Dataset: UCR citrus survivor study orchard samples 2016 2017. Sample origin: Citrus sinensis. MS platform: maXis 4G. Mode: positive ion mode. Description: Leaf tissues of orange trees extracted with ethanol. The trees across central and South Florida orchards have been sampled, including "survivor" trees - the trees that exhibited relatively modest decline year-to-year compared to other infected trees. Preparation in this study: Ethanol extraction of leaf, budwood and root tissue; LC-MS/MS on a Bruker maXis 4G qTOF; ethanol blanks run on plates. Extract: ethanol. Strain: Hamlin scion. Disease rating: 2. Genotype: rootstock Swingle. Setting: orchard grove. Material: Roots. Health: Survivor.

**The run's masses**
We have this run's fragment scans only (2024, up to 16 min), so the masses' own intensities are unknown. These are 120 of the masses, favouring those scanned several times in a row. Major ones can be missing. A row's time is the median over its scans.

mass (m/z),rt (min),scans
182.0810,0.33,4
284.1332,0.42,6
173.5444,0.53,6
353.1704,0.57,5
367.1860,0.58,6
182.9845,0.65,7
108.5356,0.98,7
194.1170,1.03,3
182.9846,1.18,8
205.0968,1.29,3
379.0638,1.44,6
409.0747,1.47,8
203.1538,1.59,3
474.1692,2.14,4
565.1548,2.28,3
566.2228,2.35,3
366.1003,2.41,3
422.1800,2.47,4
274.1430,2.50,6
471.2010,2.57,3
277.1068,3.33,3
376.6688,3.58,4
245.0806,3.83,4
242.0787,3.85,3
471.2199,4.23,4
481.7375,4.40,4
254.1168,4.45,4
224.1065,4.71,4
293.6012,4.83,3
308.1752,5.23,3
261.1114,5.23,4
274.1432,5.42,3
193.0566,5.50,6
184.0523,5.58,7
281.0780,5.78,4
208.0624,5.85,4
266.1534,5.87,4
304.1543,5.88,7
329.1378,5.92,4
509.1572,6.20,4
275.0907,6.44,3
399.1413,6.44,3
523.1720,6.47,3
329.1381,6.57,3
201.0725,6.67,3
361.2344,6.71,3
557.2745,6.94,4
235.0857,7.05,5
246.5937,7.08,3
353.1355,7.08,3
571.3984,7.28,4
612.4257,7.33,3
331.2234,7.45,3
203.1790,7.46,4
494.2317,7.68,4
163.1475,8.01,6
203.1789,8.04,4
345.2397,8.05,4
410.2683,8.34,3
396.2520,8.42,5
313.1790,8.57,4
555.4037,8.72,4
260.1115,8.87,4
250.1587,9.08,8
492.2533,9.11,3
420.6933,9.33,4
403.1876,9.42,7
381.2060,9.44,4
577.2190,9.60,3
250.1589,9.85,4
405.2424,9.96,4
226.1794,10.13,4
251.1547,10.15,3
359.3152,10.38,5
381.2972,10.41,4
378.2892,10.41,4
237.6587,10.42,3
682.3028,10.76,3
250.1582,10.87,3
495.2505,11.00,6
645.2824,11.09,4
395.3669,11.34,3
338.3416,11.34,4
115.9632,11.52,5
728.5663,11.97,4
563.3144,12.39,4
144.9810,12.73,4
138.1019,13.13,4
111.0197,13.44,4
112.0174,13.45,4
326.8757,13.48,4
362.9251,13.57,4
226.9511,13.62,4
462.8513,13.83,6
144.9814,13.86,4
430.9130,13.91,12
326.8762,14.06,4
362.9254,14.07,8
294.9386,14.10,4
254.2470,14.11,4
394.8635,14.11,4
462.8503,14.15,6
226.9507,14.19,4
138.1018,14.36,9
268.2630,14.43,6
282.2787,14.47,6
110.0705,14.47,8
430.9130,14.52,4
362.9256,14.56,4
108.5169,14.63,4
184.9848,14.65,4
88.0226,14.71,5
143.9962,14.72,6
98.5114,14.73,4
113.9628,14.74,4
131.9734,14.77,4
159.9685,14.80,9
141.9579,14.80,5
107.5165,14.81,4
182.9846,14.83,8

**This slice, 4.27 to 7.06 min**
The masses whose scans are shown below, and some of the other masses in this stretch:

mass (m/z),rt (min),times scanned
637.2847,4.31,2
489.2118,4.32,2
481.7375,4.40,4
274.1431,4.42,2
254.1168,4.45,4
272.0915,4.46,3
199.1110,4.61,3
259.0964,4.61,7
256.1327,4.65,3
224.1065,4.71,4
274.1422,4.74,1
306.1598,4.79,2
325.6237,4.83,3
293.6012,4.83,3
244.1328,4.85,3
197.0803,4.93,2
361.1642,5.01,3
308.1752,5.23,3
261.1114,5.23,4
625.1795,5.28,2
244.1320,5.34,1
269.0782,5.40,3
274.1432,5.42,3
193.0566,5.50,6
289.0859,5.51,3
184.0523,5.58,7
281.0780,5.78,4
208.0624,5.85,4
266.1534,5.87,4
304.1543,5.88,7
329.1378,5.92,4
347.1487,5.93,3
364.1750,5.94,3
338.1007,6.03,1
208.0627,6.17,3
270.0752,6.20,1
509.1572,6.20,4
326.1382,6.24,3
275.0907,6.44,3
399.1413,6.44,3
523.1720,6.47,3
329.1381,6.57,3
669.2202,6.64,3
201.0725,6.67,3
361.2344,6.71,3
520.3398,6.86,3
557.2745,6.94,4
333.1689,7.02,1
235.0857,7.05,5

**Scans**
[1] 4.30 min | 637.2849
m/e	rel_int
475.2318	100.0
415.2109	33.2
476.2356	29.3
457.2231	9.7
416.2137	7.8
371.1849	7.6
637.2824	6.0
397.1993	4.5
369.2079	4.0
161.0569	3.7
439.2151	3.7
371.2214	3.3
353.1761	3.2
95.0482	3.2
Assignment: Ion C32H45O13+, likely [M+H]+ of C32H44O13; structure open.
Peak assignments: 369.2079 C23H29O4+; 371.1849 C22H27O5+; 397.1993 C24H29O5+; 415.2109 C24H31O6+; 457.2231 C26H33O7+; 475.2318 C26H35O8+; 637.2824 C32H45O13+ (precursor)

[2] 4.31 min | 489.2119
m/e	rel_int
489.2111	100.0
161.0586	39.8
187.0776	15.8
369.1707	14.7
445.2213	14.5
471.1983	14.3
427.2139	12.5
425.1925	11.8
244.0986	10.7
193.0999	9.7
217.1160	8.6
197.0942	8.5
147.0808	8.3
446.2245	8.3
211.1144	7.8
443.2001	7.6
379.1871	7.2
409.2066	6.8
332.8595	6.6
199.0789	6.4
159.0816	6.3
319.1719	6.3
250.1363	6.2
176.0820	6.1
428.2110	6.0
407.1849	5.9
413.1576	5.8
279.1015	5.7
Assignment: Ion formula C26H33O9+; adduct and structure open.
Candidates for C26H32O9 [M+H]+, with the chance of each: Limonoate A-ring-lactone, CC1(C)OC2CC(=O)OCC23C1CC(=O)C1(C)C3CCC(C)(C(O)c2ccoc2)C12OC2C(=O)O (0.16); isolimonoic acid, CC1(C)OCC2(C(O)CC(=O)O)C1CC(=O)C1(C)C2CCC2(C)C(c3ccoc3)OC(=O)C3OC321 (0.10); Ichangin, CC(C)(O)C1CC(=O)C2(C)C(CCC3(C)C(c4ccoc4)OC(=O)C4OC432)C12COC(=O)CC2O (0.07); not listed (0.67)
Peak assignments: 147.0808 C10H11O+; 159.0816 C11H11O+; 161.0586 C10H9O2+; 193.0999 C15H13+; 197.0942 C14H13O+; 279.1015 C18H15O3+; 319.1719 C15H27O7+; 369.1707 C22H25O5+; 379.1871 C24H27O4+; 407.1849 C25H27O5+; 413.1576 C23H25O7+ (loss of C3H8O2); 425.1925 C25H29O6+ (loss of CH2O2 + H2O); 427.2139 C25H31O6+ (loss of CH2O3); 445.2213 C25H33O7+ (loss of CO2); 471.1983 C26H31O8+ (loss of H2O); 489.2111 C26H33O9+ (precursor)

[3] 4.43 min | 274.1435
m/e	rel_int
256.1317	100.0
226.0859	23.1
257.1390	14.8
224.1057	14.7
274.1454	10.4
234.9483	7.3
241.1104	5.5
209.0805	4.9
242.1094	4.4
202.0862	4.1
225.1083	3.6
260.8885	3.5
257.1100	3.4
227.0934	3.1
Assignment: Ion C16H20NO3+, likely [M+H]+ of C16H19NO3; structure open. Likely class: Quinolines and derivatives.
Candidates for C16H19NO3 [M+H]+, with the chance of each: COc1c(C=CC(C)(C)O)c(=O)n(C)c2ccccc12 (0.45); not listed (0.55)
Peak assignments: 202.0862 C12H12NO2+ (loss of C4H8O); 224.1057 C15H14NO+; 226.0859 C14H12NO2+; 256.1317 C16H18NO2+ (loss of H2O); 274.1454 C16H20NO3+ (precursor)

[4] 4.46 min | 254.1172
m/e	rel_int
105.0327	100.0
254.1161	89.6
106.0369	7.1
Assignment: Ion formula C16H16NO2+; adduct and structure open.
Peak assignments: 105.0327 C7H5O+; 254.1161 C16H16NO2+ (precursor)

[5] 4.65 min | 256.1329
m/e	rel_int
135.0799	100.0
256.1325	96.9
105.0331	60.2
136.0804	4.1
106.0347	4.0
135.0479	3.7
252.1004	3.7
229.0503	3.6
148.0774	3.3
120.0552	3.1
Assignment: Ion formula C16H18NO2+; adduct and structure open. Likely class: Benzene and substituted derivatives.
Peak assignments: 105.0331 C7H5O+; 135.0799 C9H11O+; 256.1325 C16H18NO2+ (precursor)

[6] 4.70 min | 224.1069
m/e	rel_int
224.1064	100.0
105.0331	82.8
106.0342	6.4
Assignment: Ion formula C15H14NO+; adduct and structure open.
Peak assignments: 105.0331 C7H5O+; 224.1064 C15H14NO+ (precursor)

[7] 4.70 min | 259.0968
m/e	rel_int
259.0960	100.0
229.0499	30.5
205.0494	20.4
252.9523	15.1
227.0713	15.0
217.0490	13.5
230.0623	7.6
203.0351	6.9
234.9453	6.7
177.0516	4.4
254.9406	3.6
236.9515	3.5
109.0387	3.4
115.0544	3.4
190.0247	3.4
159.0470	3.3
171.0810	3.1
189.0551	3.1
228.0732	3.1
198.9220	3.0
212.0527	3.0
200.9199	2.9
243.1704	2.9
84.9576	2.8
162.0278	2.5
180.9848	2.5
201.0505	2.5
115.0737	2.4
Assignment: Ion formula C15H15O4+; adduct and structure open.
Peak assignments: 115.0544 C9H7+; 171.0810 C12H11O+ (loss of C3H4O3); 189.0551 C11H9O3+ (loss of C4H6O); 203.0351 C11H7O4+ (loss of C4H8); 205.0494 C11H9O4+ (loss of C4H6); 217.0490 C12H9O4+ (loss of C3H6); 227.0713 C14H11O3+ (loss of CH4O); 229.0499 C13H9O4+ (loss of C2H6); 259.0960 C15H15O4+ (precursor)

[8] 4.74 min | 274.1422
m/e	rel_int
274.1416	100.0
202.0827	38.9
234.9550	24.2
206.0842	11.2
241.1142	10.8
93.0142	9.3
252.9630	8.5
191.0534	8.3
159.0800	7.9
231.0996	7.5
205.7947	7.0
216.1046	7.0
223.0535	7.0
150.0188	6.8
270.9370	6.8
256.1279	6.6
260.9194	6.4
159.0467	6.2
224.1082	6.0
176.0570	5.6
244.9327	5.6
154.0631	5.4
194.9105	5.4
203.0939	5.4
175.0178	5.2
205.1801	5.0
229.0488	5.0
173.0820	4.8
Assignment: Ion formula C16H20NO3+; adduct and structure open. A better scan would help confirm this.

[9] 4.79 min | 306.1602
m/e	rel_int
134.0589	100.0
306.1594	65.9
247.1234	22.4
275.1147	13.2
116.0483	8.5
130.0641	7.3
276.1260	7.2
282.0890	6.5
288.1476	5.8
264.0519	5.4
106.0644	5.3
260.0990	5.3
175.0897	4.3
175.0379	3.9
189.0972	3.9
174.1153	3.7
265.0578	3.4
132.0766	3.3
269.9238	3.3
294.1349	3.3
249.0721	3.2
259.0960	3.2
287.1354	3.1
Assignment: Ion C19H20N3O+, likely [M+H]+ of C19H19N3O; structure open.
Peak assignments: 106.0644 C7H8N+; 116.0483 C8H6N+; 130.0641 C9H8N+; 134.0589 C8H8NO+; 247.1234 C17H15N2+ (loss of C2H5NO); 288.1476 C19H18N3+ (loss of H2O); 306.1594 C19H20N3O+ (precursor)

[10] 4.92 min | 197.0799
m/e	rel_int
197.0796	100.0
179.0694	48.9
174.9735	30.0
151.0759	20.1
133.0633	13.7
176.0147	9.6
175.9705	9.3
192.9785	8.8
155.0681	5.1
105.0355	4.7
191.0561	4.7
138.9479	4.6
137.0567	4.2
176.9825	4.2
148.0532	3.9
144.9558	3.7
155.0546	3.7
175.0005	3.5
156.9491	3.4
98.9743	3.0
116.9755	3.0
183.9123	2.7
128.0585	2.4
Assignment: Ion C10H13O4+, likely [M+H]+ of C10H12O4; structure open.
Candidates for C10H12O4 [M+H]+, with the chance of each: Xanthoxylin, COc1cc(O)c(C(C)=O)c(OC)c1 (0.43); CC1OC(=O)C2=C(O)C=CCC2C1O (0.04); not listed (0.53)
Peak assignments: 133.0633 C9H9O+ (loss of CH2O2 + H2O); 151.0759 C9H11O2+ (loss of CH2O2); 179.0694 C10H11O3+ (loss of H2O); 197.0796 C10H13O4+ (precursor)

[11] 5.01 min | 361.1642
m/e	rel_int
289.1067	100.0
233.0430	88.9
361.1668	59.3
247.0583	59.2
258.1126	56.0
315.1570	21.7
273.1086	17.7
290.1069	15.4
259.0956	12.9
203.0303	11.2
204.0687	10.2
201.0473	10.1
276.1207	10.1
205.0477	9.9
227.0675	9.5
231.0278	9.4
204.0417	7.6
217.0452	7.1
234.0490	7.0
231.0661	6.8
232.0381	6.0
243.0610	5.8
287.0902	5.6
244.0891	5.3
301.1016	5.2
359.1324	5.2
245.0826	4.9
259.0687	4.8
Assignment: Ion C20H25O6+, likely [M+H]+ of C20H24O6; structure open.
Peak assignments: 205.0477 C11H9O4+; 231.0278 C12H7O5+; 231.0661 C13H11O4+; 233.0430 C12H9O5+; 245.0826 C14H13O4+; 247.0583 C13H11O5+; 259.0956 C15H15O4+; 287.0902 C16H15O5+ (loss of C4H10O); 289.1067 C16H17O5+ (loss of C4H8O); 315.1570 C19H23O4+ (loss of CH2O2); 361.1668 C20H25O6+ (precursor)

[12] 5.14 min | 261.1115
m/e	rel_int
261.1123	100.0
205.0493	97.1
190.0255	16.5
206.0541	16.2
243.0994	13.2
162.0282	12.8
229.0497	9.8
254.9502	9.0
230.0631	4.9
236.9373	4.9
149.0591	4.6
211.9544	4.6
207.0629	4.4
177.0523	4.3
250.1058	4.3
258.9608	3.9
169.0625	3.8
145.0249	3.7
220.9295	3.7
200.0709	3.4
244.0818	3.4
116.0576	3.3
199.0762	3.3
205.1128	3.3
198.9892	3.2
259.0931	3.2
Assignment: Ion C15H17O4+, likely [M+H]+ of C15H16O4; structure open. Likely class: Coumarins and derivatives.
Peak assignments: 149.0591 C9H9O2+; 205.0493 C11H9O4+ (loss of C4H8); 243.0994 C15H15O3+ (loss of H2O); 261.1123 C15H17O4+ (precursor)

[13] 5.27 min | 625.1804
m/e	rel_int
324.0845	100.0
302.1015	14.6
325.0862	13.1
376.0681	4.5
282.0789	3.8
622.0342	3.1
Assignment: Ion formula C32H30N2NaO10+; adduct and structure open. Likely class: Quinolines and derivatives.

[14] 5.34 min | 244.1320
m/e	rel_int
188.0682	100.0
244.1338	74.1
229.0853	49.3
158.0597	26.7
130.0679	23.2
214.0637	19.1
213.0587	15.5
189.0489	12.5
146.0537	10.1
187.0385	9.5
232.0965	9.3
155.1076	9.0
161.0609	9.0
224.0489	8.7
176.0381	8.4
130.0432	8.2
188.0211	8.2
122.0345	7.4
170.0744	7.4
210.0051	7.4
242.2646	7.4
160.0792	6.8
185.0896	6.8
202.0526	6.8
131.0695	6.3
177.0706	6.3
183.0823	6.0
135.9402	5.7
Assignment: Ion formula C15H18NO2+; adduct and structure open. A better scan would help confirm this. Much of the strong signal is not assigned to this ion.

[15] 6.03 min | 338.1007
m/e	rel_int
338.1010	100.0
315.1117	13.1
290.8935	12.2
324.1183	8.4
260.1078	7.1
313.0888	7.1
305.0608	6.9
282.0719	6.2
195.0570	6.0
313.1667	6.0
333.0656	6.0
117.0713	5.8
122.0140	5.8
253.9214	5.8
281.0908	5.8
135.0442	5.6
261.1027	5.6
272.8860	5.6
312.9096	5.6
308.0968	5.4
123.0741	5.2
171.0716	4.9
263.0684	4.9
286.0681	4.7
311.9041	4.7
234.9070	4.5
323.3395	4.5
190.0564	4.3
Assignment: Ion formula C17H17NNaO5+; adduct and structure open. Another ion of the same compound would help confirm this.

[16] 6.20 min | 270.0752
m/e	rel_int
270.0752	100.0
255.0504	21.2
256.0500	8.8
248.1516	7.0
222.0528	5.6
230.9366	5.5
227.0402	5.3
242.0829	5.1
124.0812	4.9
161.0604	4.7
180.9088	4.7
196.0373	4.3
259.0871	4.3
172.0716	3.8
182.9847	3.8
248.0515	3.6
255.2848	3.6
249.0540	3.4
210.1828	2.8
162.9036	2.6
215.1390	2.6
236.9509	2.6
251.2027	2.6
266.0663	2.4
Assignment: Ion formula probably C15H12NO4+. A better scan would help confirm this.

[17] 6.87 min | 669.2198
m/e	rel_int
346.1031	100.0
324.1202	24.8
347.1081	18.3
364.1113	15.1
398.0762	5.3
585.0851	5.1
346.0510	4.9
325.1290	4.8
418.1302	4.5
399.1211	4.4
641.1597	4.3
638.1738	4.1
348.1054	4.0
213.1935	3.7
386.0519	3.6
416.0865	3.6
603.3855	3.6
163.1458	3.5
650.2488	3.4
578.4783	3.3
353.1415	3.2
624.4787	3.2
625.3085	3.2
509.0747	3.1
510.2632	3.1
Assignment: Ion formula C38H34N2NaO8+; adduct and structure open. A better scan would help confirm this.
Peak assignments: 346.1031 C19H17NNaO4+; 398.0762 C25H13NNaO3+; 638.1738 C37H29NNaO8+ (loss of CH5N)

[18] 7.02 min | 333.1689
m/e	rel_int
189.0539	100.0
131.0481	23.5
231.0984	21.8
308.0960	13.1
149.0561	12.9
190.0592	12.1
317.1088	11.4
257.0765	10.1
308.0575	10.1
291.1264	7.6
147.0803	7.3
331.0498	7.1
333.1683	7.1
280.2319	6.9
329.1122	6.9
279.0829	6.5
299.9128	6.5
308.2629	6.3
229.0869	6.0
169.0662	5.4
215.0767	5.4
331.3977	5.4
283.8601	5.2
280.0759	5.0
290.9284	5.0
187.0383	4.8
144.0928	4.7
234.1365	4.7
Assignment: Ion C19H25O5+, likely [M+H]+ of C19H24O5; structure open.
Peak assignments: 131.0481 C9H7O+; 147.0803 C10H11O+; 187.0383 C11H7O3+; 189.0539 C11H9O3+; 229.0869 C14H13O3+; 333.1683 C19H25O5+ (precursor)

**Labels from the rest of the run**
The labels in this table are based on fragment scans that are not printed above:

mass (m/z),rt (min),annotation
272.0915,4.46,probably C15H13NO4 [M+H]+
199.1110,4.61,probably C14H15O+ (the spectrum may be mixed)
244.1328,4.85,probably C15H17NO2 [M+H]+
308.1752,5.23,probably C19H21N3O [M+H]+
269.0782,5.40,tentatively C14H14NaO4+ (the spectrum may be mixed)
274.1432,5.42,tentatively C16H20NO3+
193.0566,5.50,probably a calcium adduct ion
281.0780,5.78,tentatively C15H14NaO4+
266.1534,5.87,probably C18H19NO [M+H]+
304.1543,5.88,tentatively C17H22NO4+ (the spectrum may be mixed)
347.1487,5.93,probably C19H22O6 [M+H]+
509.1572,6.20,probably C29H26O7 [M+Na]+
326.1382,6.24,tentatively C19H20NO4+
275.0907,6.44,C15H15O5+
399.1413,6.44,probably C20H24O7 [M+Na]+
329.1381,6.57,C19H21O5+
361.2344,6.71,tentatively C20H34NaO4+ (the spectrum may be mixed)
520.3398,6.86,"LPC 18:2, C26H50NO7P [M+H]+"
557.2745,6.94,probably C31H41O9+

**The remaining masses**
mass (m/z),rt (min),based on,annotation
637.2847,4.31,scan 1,probably C32H44O13 [M+H]+
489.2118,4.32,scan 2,C26H33O9+
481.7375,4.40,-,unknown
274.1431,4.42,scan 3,probably C16H19NO3 [M+H]+
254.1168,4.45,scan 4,C16H16NO2+
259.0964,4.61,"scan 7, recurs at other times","C15H15O4+ (perhaps background, or a peak's tail)"
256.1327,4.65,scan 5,C16H18NO2+
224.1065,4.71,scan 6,C15H14NO+
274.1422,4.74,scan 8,probably C16H20NO3+
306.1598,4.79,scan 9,probably C19H19N3O [M+H]+
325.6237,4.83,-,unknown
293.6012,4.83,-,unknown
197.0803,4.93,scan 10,probably C10H12O4 [M+H]+
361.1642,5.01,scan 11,probably C20H24O6 [M+H]+
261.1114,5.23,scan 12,probably C15H16O4 [M+H]+
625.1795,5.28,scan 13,C32H30N2NaO10+
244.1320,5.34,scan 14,probably C15H18NO2+ (the spectrum may be mixed)
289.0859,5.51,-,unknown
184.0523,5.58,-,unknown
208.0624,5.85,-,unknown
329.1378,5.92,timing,probably [M+H-H2O]+ of the molecule that gives 347.1487 (C19H22O6)
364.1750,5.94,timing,probably [M+NH4]+ of the molecule that gives 347.1487 (C19H22O6)
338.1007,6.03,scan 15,probably C17H17NNaO5+
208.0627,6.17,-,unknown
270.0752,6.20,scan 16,tentatively C15H12NO4+
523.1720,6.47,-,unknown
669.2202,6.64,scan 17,probably C38H34N2NaO8+
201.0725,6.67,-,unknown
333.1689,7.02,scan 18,probably C19H24O5 [M+H]+
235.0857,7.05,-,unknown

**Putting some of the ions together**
- At 5.93 min, 3 masses probably come from one molecule, C19H22O6: 347.1487 [M+H]+, 364.1750 [M+NH4]+ and 329.1378 [M+H-H2O]+.